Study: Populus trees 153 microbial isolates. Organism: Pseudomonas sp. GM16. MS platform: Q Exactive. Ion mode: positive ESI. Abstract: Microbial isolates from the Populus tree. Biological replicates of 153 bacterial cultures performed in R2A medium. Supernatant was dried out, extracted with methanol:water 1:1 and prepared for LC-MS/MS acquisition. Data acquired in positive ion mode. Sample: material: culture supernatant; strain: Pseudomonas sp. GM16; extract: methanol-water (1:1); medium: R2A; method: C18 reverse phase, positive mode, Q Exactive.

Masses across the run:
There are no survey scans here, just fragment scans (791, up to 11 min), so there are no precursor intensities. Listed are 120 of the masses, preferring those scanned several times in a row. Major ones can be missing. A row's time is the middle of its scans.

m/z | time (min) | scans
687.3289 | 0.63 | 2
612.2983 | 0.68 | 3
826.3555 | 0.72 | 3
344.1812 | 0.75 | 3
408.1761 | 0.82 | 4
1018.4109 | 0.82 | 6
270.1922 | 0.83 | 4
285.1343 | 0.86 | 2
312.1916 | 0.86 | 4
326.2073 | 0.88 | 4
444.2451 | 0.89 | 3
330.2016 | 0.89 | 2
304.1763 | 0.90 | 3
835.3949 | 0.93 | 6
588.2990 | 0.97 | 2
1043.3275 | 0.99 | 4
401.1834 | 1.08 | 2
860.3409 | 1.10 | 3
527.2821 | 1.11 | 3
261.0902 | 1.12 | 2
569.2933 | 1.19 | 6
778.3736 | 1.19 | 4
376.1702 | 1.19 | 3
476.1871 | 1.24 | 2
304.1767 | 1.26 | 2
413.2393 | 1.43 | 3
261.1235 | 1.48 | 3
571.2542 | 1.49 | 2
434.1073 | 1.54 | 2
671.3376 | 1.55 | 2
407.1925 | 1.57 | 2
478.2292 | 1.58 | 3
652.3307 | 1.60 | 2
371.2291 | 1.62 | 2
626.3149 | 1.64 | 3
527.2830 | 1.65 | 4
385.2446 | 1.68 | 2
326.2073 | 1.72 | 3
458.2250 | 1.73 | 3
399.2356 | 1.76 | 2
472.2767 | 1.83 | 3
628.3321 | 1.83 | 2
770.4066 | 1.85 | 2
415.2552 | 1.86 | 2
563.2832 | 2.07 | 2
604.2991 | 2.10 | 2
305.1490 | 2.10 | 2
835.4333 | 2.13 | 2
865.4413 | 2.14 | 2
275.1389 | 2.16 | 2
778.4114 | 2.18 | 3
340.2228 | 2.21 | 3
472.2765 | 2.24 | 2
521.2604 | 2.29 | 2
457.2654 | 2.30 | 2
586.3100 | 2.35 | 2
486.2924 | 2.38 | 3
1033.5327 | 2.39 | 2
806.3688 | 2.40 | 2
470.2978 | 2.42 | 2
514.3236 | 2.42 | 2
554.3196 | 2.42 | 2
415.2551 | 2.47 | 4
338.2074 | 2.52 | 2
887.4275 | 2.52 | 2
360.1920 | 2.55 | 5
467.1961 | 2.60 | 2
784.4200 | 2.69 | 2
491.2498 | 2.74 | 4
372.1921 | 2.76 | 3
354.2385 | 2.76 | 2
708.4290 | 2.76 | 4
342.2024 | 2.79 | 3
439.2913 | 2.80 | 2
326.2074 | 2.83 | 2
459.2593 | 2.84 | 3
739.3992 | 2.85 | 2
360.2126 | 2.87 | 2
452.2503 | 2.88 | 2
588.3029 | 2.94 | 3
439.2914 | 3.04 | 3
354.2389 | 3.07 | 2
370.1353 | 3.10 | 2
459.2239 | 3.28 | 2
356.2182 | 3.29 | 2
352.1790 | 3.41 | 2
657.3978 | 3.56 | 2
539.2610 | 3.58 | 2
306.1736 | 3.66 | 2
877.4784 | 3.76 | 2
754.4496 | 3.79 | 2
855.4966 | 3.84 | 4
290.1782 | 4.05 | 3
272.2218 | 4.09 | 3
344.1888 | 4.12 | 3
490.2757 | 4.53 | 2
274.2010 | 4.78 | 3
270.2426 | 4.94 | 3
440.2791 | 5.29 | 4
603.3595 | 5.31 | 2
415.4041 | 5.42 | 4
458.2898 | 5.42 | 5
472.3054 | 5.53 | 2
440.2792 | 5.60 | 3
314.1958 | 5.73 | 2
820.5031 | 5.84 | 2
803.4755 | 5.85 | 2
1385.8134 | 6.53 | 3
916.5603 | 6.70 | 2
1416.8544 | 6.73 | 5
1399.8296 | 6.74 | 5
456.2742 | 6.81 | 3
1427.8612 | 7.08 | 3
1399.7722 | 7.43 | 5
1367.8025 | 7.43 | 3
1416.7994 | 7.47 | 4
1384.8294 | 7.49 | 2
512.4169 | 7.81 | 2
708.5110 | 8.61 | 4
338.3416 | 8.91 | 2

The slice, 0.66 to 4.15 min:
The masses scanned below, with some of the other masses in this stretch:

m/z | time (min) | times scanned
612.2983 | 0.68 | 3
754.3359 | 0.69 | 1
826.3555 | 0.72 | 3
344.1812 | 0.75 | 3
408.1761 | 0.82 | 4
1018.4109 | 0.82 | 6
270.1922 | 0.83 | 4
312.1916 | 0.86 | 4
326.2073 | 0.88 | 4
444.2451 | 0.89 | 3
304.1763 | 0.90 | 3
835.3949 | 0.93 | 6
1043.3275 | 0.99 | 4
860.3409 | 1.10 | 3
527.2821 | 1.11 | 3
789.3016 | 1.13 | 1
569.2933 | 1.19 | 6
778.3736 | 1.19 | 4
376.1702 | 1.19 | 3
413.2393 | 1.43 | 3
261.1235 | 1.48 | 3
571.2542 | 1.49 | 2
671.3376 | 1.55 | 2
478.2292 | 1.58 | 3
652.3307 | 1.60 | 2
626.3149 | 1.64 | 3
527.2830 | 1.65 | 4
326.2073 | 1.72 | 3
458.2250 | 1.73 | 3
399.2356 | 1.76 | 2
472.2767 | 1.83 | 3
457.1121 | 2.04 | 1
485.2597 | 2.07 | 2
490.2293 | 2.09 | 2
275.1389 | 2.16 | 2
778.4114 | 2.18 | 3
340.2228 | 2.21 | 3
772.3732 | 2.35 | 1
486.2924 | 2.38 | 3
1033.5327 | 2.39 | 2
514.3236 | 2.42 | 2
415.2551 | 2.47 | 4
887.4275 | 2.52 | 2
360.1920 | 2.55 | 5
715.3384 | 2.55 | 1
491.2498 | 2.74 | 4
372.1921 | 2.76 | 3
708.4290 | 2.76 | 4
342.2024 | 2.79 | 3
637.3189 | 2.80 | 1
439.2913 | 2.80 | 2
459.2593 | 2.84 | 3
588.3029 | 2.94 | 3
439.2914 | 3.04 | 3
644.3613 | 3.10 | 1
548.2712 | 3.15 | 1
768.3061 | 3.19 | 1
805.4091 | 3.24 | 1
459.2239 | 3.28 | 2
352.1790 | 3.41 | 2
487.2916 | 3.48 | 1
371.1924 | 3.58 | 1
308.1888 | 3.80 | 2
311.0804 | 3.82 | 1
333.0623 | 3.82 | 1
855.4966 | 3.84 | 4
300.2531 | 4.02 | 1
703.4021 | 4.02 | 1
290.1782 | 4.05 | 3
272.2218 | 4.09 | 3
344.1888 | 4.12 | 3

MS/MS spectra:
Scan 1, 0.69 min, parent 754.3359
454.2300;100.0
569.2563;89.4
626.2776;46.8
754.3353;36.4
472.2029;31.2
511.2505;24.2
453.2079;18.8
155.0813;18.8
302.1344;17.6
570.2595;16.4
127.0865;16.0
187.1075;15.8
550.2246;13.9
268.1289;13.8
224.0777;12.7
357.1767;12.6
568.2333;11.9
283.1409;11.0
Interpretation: Small ions: 155.0813 C7H11N2O2+, 127.0865 C6H11N2O+. Tentative formulas, best first: C30H52N5O17+ 0.22.

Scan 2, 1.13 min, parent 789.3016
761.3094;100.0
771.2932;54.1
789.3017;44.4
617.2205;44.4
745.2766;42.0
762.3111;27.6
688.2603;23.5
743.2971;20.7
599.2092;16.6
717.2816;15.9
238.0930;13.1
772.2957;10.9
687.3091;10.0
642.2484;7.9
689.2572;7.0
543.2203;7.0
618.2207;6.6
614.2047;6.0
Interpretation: Mass differences fit H2O to 771.2932, CH2O2 to 743.2971.

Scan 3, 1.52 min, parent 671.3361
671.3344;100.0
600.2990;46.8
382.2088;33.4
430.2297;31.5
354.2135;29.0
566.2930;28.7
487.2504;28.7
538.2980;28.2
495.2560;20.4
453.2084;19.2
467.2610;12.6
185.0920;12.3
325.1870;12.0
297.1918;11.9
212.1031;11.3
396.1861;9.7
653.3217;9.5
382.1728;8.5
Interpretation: Unassigned.

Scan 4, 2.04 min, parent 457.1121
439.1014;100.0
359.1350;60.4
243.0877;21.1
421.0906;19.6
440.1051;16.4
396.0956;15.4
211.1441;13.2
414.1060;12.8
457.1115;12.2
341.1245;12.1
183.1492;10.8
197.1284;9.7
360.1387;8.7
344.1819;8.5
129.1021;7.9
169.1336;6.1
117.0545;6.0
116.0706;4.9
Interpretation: [M+H]+ of C17H21N4O9P; a weak lead is flavin mononucleotide, Cc1cc2nc3c(O)nc(=O)nc-3n(CC(O)C(O)C(O)COP(=O)(O)O)c2cc1C or something close to it.
Possible structures for C17H21N4O9P [M+H]+ (probability):
- flavin mononucleotide, Cc1cc2nc3c(O)nc(=O)nc-3n(CC(O)C(O)C(O)COP(=O)(O)O)c2cc1C, p=38%
- Cc1cc2nc3c(=O)[nH]c(=O)nc-3n(CC(O)C(OP(=O)(O)O)C(O)CO)c2cc1C, p=5%
- Cc1ccc2c(nc3c(=O)[nH]c(=O)nc-3n2CC(O)C(O)C(O)COP(=O)(O)O)c1C, p=5%
- not listed, p=52%
Peak formulas, by exact mass:
- 116.0706 C5H10NO2+
- 117.0545 C5H9O3+
- 129.1021 C6H13N2O+
- 169.1336 C9H17N2O+
- 197.1284 C10H17N2O2+
- 211.1441 C11H19N2O2+
- 243.0877 C12H11N4O2+
- 359.1350 C17H19N4O5+ (loss of H3PO4)
- 396.0956 C16H19N3O7P+ (loss of CH3NO2)
- 414.1060 C16H21N3O8P+ (loss of HNCO)
- 421.0906 C17H18N4O7P+ (loss of 2 H2O)
- 439.1014 C17H20N4O8P+ (loss of H2O)
- 457.1115 precursor

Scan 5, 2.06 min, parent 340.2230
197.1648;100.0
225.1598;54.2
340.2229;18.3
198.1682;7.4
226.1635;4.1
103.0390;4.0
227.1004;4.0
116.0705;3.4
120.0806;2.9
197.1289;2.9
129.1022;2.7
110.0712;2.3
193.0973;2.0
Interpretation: Likely formula C17H29N3O4 ([M+H]+, ion C17H30N3O4+).
Peak formulas, by exact mass:
- 103.0390 C4H7O3+
- 197.1648 C11H21N2O+ (loss of C6H9NO3)
- 225.1598 C12H21N2O2+ (loss of C5H9NO2)
- 340.2229 precursor

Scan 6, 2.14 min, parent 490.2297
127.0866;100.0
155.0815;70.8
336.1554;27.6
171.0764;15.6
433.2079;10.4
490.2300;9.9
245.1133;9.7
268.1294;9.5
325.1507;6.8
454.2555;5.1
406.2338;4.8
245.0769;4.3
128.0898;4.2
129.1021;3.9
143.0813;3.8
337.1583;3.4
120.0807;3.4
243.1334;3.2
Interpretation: Likely formula C23H31N5O7 ([M+H]+, ion C23H32N5O7+). Class: Polypeptides.
Possible structures for C23H31N5O7 [M+H]+ (probability):
- NCC(=O)N1CCCC1C(=O)N1CC(O)CC1C(=O)NCC(=O)NC(Cc1ccccc1)C(=O)O (in silico), p=19%
- not listed, p=81%
Peak formulas, by exact mass:
- 127.0866 C6H11N2O+
- 155.0815 C7H11N2O2+
- 171.0764 C7H11N2O3+
- 245.0769 C9H13N2O6+
- 245.1133 C10H17N2O5+
- 268.1294 C12H18N3O4+
- 325.1507 C14H21N4O5+ (loss of C9H11NO2)
- 336.1554 C16H22N3O5+ (loss of C7H10N2O2)
- 406.2338 C21H32N3O5+ (loss of C2N2O2)
- 433.2079 C21H29N4O6+ (loss of C2H3NO)
- 490.2300 precursor

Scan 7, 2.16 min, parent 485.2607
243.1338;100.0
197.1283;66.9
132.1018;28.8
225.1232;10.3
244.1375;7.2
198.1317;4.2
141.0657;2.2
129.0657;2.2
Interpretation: Composition C22H37N4O8+; not identified further.
Peak formulas, by exact mass:
- 132.1018 C6H14NO2+
- 197.1283 C10H17N2O2+
- 225.1232 C11H17N2O3+
- 243.1338 C11H19N2O4+

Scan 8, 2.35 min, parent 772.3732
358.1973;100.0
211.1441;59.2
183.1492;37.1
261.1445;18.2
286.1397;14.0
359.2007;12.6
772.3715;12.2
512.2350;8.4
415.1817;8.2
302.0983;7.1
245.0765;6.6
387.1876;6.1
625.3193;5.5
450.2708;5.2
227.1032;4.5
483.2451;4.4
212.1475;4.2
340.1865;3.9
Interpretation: Likely formula C33H53N7O14 ([M+H]+, ion C33H54N7O14+).
Peak formulas, by exact mass:
- 183.1492 C10H19N2O+
- 211.1441 C11H19N2O2+
- 245.0765 C9H13N2O6+
- 261.1445 C11H21N2O5+
- 286.1397 C12H20N3O5+
- 302.0983 C11H16N3O7+
- 358.1973 C16H28N3O6+
- 772.3715 precursor

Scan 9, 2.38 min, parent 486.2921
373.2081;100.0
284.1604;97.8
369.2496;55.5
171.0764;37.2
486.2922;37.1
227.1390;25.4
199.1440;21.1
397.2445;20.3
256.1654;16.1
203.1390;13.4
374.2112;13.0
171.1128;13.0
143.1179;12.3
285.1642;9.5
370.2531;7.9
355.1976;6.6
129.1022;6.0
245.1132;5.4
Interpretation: Likely formula C22H39N5O7 ([M+H]+, ion C22H40N5O7+).
Peak formulas, by exact mass:
- 129.1022 C6H13N2O+
- 143.1179 C7H15N2O+
- 171.0764 C7H11N2O3+
- 171.1128 C8H15N2O2+
- 199.1440 C10H19N2O2+
- 203.1390 C9H19N2O3+
- 227.1390 C11H19N2O3+
- 245.1132 C10H17N2O5+
- 256.1654 C12H22N3O3+
- 284.1604 C13H22N3O4+
- 355.1976 C16H27N4O5+ (loss of C6H13NO2)
- 369.2496 C18H33N4O4+ (loss of C4H7NO3)
- 373.2081 C16H29N4O6+ (loss of C6H11NO)
- 397.2445 C19H33N4O5+ (loss of C3H7NO2)
- 486.2922 precursor

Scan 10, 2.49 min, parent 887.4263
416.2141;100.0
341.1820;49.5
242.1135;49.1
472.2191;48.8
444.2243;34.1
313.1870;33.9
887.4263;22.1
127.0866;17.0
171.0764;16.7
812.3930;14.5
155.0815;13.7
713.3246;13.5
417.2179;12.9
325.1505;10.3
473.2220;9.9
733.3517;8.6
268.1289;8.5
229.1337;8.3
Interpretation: Likely formula C40H58N10O13 ([M+H]+, ion C40H59N10O13+).
Peak formulas, by exact mass:
- 127.0866 C6H11N2O+
- 155.0815 C7H11N2O2+
- 171.0764 C7H11N2O3+
- 229.1337 C14H17N2O+
- 242.1135 C10H16N3O4+
- 268.1289 C12H18N3O4+
- 733.3517 C33H49N8O11+ (loss of C7H10N2O2)
- 812.3930 C38H54N9O11+ (loss of C2H5NO2)
- 887.4263 precursor

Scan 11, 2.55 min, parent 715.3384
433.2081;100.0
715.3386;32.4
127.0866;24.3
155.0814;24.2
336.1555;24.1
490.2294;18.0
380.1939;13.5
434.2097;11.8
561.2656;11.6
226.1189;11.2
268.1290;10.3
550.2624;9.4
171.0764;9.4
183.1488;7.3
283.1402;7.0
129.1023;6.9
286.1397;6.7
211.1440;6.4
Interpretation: Likely formula C33H46N8O10 ([M+H]+, ion C33H47N8O10+).
Peak formulas, by exact mass:
- 127.0866 C6H11N2O+
- 129.1023 C6H13N2O+
- 155.0814 C7H11N2O2+
- 171.0764 C7H11N2O3+
- 183.1488 C10H19N2O+
- 211.1440 C11H19N2O2+
- 226.1189 C10H16N3O3+
- 268.1290 C12H18N3O4+
- 283.1402 C12H19N4O4+
- 286.1397 C12H20N3O5+
- 336.1555 C16H22N3O5+
- 380.1939 C17H26N5O5+
- 490.2294 C23H32N5O7+
- 550.2624 C24H36N7O8+ (loss of C9H11NO2)
- 561.2656 C26H37N6O8+ (loss of C7H10N2O2)
- 715.3386 precursor

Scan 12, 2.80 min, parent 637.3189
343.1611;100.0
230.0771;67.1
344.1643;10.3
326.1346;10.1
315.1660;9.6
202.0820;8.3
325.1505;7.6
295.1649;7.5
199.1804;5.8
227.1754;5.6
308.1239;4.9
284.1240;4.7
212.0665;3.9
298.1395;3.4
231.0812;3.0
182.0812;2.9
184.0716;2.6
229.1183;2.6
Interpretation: Likely formula C29H44N6O10 ([M+H]+, ion C29H45N6O10+).
Peak formulas, by exact mass:
- 199.1804 C11H23N2O+
- 202.0820 C7H12N3O4+
- 227.1754 C12H23N2O2+
- 230.0771 C8H12N3O5+
- 284.1240 C12H18N3O5+
- 295.1649 C15H23N2O4+
- 308.1239 C14H18N3O5+
- 326.1346 C14H20N3O6+

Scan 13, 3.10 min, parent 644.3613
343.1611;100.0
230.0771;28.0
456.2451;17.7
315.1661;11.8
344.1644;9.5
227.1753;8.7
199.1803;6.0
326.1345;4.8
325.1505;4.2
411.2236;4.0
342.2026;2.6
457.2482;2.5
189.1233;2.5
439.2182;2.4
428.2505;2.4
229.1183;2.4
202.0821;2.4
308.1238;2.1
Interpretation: Likely formula C28H49N7O10 ([M+H]+, ion C28H50N7O10+).
Peak formulas, by exact mass:
- 199.1803 C11H23N2O+
- 227.1753 C12H23N2O2+
- 230.0771 C8H12N3O5+
- 326.1345 C14H20N3O6+
- 456.2451 C20H34N5O7+ (loss of C8H16N2O3)

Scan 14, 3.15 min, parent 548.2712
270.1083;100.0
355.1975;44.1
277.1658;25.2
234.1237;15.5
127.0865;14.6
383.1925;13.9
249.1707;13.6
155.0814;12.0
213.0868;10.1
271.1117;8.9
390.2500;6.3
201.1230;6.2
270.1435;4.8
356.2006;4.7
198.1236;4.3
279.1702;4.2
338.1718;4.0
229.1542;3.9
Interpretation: Likely formula C26H37N5O8 ([M+H]+, ion C26H38N5O8+).
Peak formulas, by exact mass:
- 127.0865 C6H11N2O+
- 155.0814 C7H11N2O2+
- 198.1236 C9H16N3O2+
- 201.1230 C9H17N2O3+
- 213.0868 C9H13N2O4+
- 234.1237 C12H16N3O2+
- 270.1083 C11H16N3O5+
- 355.1975 C16H27N4O5+ (loss of C10H11NO3)
- 383.1925 C17H27N4O6+ (loss of C9H11NO2)

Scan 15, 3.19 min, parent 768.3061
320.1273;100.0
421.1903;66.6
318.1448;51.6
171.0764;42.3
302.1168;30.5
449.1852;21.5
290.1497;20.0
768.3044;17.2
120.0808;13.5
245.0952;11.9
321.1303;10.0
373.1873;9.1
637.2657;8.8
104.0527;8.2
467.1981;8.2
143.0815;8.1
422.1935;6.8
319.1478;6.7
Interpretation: Likely formula C33H49N7O10S2 ([M+H]+, ion C33H50N7O10S2+).
Possible structures for C33H49N7O10S2 [M+H]+ (probability):
- CSCCC(N)C(=O)N1CC(O)CC1C(=O)NCC(=O)NC(Cc1ccccc1)C(=O)N1CC(O)CC1C(=O)NCC(=O)NC(CCSC)C(=O)O (in silico), p=13%
- not listed, p=87%
Peak formulas, by exact mass:
- 104.0527 C4H10NS+
- 120.0808 C8H10N+
- 143.0815 C6H11N2O2+
- 171.0764 C7H11N2O3+
- 245.0952 C10H17N2O3S+
- 290.1497 C15H20N3O3+
- 768.3044 precursor

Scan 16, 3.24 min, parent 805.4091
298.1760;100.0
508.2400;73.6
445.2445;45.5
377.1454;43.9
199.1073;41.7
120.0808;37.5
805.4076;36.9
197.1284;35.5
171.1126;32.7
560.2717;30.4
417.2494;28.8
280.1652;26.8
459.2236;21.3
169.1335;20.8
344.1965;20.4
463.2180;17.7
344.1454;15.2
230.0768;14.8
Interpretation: Tentative composition C37H57N8O12+.
Peak formulas, by exact mass:
- 120.0808 C8H10N+
- 169.1335 C9H17N2O+
- 171.1126 C8H15N2O2+
- 197.1284 C10H17N2O2+
- 199.1073 C9H15N2O3+
- 230.0768 C8H12N3O5+
- 280.1652 C14H22N3O3+
- 298.1760 C14H24N3O4+
- 344.1454 C14H22N3O7+
- 344.1965 C19H26N3O3+
- 805.4076 precursor

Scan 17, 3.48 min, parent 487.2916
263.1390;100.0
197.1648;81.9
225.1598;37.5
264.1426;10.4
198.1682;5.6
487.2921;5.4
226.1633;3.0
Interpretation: Composition C26H39N4O5+; not identified further. Another ion of the same compound would help confirm this.
Peak formulas, by exact mass:
- 197.1648 C11H21N2O+
- 225.1598 C12H21N2O2+
- 263.1390 C14H19N2O3+
- 487.2921 precursor

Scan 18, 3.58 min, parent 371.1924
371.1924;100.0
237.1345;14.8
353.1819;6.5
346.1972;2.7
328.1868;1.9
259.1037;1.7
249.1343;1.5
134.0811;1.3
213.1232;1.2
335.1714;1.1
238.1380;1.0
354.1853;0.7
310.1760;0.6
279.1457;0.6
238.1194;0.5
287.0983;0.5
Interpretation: Likely formula C16H26N4O6 ([M+H]+, ion C16H27N4O6+).
Peak formulas, by exact mass:
- 134.0811 C5H12NO3+
- 213.1232 C10H17N2O3+ (loss of C6H10N2O3)
- 237.1345 C11H17N4O2+ (loss of C5H10O4)
- 259.1037 C9H15N4O5+ (loss of C7H12O)
- 310.1760 C15H24N3O4+ (loss of CH3NO2)
- 328.1868 C15H26N3O5+ (loss of HNCO)
- 335.1714 C16H23N4O4+ (loss of 2 H2O)
- 353.1819 C16H25N4O5+ (loss of H2O)
- 371.1924 precursor

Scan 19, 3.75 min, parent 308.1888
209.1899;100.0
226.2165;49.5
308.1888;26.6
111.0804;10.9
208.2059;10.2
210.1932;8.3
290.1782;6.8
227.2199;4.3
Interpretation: Likely formula C14H29NO4S ([M+H]+, ion C14H30NO4S+).
Peak formulas, by exact mass:
- 111.0804 C7H11O+
- 208.2059 C14H26N+
- 209.1899 C14H25O+
- 226.2165 C14H28NO+ (loss of H2O3S)
- 290.1782 C14H28NO3S+ (loss of H2O)
- 308.1888 precursor

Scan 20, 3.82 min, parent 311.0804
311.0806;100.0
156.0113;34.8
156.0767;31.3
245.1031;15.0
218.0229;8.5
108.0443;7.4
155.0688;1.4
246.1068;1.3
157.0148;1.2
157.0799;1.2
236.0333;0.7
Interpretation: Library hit: Sulfadimethoxine; C12H14N4O4S; [M+H]+; COc1cc(NS(=O)(=O)c2ccc(N)cc2)nc(OC)n1.
Peak formulas, by exact mass:
- 108.0443 C6H6NO+
- 156.0113 C6H6NO2S+ (loss of C6H9N3O2)
- 156.0767 C6H10N3O2+ (loss of C6H5NO2S)
- 218.0229 C6H8N3O4S+ (loss of C6H7N)
- 245.1031 C12H13N4O2+ (loss of H2O2S)
- 311.0806 precursor

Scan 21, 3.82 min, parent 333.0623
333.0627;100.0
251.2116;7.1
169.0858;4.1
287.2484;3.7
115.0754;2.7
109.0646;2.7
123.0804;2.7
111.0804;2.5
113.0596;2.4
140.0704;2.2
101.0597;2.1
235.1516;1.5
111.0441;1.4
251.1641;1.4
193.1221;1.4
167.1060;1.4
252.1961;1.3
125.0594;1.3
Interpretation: Appears at about the same time as scan 20, and the two masses fit one molecule, C12H14N4O4S, as [M+H]+ there and [M+Na]+ here. So this ion is probably C12H14N4NaO4S+.
Peak formulas, by exact mass:
- 101.0597 C5H9O2+
- 109.0646 C7H9O+
- 111.0441 C6H7O2+
- 111.0804 C7H11O+
- 113.0596 C6H9O2+
- 115.0754 C6H11O2+
- 123.0804 C8H11O+
- 125.0594 C7H9O2+
- 140.0704 C7H10NO2+ (loss of C5H4N3NaO2S)
- 167.1060 C8H13N3O+•
- 169.0858 C9H13O3+ (loss of C3HN4NaOS)
- 333.0627 precursor

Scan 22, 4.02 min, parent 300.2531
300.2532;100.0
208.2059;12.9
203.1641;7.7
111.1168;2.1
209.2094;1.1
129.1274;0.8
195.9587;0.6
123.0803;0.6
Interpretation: Level 4: C17H33NO3 | [M+H]+.
Peak formulas, by exact mass:
- 111.1168 C8H15+ (loss of C9H19NO3)
- 123.0803 C8H11O+
- 129.1274 C8H17O+ (loss of C9H17NO2)
- 203.1641 C11H23O3+ (loss of C6H11N)
- 208.2059 C14H26N+ (loss of C3H8O3)
- 300.2532 precursor

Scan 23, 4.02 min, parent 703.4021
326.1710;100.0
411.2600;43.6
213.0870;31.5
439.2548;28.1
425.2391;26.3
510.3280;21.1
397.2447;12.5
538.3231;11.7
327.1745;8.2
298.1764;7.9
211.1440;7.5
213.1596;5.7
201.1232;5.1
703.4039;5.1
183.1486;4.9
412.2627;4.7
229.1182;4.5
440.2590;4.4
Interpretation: Likely formula C35H54N6O9 ([M+H]+, ion C35H55N6O9+).
Peak formulas, by exact mass:
- 183.1486 C10H19N2O+
- 201.1232 C9H17N2O3+
- 211.1440 C11H19N2O2+
- 213.0870 C9H13N2O4+
- 213.1596 C11H21N2O2+
- 229.1182 C10H17N2O4+
- 298.1764 C14H24N3O4+
- 326.1710 C15H24N3O5+
- 425.2391 C20H33N4O6+
- 439.2548 C21H35N4O6+
- 510.3280 C25H44N5O6+ (loss of C10H11NO3)
- 538.3231 C26H44N5O7+ (loss of C9H11NO2)
- 703.4039 precursor

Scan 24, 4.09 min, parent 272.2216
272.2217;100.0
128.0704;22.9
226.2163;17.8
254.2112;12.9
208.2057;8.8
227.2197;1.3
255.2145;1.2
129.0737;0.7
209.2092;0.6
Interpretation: Likely formula C15H29NO3 ([M+H]+, ion C15H30NO3+).
Peak formulas, by exact mass:
- 128.0704 C6H10NO2+ (loss of C9H20O)
- 208.2057 C14H26N+ (loss of CH2O2 + H2O)
- 226.2163 C14H28NO+ (loss of CH2O2)
- 254.2112 C15H28NO2+ (loss of H2O)
- 272.2217 precursor

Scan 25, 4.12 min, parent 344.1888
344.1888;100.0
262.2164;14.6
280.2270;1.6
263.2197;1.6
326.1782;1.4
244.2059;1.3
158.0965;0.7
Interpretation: C17H30NO4S+ fits the precursor's mass; [M+H]+ of C17H29NO4S. Structure not assigned.
Peak formulas, by exact mass:
- 158.0965 C11H12N+
- 244.2059 C17H26N+
- 262.2164 C17H28NO+ (loss of H2O3S)
- 280.2270 C17H30NO2+ (loss of O2S)
- 326.1782 C17H28NO3S+ (loss of H2O)
- 344.1888 precursor

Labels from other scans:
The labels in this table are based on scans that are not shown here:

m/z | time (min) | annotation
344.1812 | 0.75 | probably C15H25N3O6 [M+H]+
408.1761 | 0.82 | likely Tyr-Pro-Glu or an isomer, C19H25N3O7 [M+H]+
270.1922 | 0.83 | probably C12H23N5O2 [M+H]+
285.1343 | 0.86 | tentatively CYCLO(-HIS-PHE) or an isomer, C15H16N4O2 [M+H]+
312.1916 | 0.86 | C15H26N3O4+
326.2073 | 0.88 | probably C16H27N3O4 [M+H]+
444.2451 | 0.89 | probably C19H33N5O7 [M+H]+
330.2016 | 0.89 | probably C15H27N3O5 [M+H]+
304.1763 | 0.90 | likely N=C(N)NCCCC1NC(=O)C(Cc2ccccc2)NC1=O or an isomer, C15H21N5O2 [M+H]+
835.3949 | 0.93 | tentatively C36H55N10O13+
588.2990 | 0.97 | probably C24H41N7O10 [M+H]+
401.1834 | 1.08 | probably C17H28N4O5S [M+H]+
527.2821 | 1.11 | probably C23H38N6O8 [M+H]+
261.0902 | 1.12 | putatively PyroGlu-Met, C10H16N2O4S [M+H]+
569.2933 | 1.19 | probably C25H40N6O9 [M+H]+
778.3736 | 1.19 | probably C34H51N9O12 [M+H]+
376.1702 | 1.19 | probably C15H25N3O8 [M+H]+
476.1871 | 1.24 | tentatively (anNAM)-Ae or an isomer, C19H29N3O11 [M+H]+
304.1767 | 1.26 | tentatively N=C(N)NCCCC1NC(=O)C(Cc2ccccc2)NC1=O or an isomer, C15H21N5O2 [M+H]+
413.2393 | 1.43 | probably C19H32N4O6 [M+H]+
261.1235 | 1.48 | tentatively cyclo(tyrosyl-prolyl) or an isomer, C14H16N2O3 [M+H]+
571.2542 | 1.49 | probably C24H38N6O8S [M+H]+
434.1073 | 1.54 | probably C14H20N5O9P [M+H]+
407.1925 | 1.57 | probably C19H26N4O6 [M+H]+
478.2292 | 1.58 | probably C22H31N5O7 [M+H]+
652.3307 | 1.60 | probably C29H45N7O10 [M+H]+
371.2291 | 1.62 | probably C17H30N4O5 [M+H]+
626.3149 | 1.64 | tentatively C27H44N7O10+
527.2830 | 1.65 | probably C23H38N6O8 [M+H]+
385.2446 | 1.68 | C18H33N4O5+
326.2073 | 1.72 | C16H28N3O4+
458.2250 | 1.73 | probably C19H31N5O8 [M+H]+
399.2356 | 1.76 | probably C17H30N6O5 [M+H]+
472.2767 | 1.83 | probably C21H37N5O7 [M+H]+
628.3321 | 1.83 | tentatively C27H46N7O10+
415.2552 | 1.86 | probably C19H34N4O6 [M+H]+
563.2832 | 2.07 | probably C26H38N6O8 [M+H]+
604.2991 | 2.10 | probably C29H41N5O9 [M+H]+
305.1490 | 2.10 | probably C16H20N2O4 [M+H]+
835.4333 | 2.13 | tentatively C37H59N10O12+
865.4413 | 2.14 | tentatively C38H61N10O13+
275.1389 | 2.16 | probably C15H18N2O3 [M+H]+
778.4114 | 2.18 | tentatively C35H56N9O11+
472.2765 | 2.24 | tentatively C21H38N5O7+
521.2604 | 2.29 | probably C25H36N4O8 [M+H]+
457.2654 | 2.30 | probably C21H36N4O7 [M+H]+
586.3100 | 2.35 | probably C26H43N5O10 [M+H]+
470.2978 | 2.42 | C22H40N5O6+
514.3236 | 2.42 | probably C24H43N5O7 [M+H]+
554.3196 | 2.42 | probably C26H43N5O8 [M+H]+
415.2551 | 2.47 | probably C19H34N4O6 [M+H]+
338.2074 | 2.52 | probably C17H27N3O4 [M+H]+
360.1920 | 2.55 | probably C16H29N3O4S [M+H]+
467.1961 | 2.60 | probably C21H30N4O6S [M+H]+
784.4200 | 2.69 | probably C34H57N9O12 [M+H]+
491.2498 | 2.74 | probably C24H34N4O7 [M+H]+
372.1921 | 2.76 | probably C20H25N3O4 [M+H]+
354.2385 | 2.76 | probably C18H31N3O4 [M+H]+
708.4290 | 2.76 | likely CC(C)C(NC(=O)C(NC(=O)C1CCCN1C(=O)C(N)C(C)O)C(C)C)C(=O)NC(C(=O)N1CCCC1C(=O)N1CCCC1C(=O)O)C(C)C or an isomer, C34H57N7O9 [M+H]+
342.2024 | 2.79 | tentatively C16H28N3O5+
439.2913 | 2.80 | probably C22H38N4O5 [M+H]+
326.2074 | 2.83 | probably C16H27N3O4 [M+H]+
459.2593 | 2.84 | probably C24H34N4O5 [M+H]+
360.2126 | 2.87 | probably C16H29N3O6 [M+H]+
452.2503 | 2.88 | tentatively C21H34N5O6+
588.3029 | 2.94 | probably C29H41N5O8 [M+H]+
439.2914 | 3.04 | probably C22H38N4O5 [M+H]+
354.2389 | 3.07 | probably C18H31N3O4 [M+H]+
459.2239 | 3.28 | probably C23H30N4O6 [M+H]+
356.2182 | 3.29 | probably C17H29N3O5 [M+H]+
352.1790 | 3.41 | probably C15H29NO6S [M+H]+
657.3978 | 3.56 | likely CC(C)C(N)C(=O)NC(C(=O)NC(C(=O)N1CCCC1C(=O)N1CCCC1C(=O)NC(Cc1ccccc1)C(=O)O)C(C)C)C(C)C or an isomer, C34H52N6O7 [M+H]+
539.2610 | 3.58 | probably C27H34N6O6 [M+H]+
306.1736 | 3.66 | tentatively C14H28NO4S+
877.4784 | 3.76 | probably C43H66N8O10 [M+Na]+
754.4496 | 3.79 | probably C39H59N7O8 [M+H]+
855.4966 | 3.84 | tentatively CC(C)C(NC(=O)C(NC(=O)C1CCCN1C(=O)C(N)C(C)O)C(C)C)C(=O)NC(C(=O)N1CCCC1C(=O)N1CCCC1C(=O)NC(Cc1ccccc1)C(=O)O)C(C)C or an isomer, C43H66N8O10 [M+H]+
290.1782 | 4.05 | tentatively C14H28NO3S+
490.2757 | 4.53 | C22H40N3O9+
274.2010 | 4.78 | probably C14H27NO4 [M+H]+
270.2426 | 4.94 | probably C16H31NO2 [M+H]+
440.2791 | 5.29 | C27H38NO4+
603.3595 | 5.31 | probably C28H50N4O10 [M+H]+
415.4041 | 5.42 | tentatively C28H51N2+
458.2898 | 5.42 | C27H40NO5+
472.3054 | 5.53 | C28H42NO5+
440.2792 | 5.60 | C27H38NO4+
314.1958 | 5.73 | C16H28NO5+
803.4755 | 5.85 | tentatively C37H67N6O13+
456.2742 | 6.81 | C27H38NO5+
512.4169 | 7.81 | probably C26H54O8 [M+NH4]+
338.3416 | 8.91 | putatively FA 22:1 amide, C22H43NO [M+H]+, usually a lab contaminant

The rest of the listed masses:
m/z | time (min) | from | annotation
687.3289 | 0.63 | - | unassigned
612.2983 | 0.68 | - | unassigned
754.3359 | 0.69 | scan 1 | unassigned
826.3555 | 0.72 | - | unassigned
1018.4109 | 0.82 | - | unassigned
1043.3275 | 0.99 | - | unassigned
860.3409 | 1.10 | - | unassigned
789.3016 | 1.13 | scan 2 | unassigned
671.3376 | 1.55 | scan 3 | unassigned
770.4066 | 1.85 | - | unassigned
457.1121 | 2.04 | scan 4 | tentatively flavin mononucleotide or an isomer, C17H21N4O9P [M+H]+
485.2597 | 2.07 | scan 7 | C22H37N4O8+
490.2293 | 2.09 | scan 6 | probably C23H31N5O7 [M+H]+
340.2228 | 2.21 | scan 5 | probably C17H29N3O4 [M+H]+
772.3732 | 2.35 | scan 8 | probably C33H53N7O14 [M+H]+
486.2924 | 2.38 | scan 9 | probably C22H39N5O7 [M+H]+
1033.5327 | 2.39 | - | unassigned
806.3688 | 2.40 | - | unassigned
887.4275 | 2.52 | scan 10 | probably C40H58N10O13 [M+H]+
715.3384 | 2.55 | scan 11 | probably C33H46N8O10 [M+H]+
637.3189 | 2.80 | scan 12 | probably C29H44N6O10 [M+H]+
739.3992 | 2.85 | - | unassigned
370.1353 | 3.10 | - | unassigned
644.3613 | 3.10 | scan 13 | probably C28H49N7O10 [M+H]+
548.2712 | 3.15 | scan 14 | probably C26H37N5O8 [M+H]+
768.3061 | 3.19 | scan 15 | probably C33H49N7O10S2 [M+H]+
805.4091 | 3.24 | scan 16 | tentatively C37H57N8O12+
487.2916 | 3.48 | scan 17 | probably C26H39N4O5+
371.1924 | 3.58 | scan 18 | probably C16H26N4O6 [M+H]+
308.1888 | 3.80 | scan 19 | probably C14H29NO4S [M+H]+
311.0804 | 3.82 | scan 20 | putatively Sulfadimethoxine, C12H14N4O4S [M+H]+, often an added standard
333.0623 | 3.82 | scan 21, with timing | probably [M+Na]+ of the molecule that gives 311.0804 (putatively Sulfadimethoxine), often an added standard
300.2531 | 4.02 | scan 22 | probably C17H33NO3 [M+H]+
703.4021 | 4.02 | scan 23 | probably C35H54N6O9 [M+H]+
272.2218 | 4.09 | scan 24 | probably C15H29NO3 [M+H]+
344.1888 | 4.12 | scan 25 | probably C17H29NO4S [M+H]+
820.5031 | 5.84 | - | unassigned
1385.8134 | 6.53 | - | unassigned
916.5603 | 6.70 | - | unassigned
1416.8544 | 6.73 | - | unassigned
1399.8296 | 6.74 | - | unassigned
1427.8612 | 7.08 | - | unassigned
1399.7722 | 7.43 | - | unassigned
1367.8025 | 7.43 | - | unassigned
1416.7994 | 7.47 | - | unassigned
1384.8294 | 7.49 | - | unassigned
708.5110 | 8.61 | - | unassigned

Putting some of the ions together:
- At 3.82 min, 2 masses probably come from one molecule, putatively Sulfadimethoxine (C12H14N4O4S), often an added standard: 311.0804 [M+H]+ and 333.0623 [M+Na]+.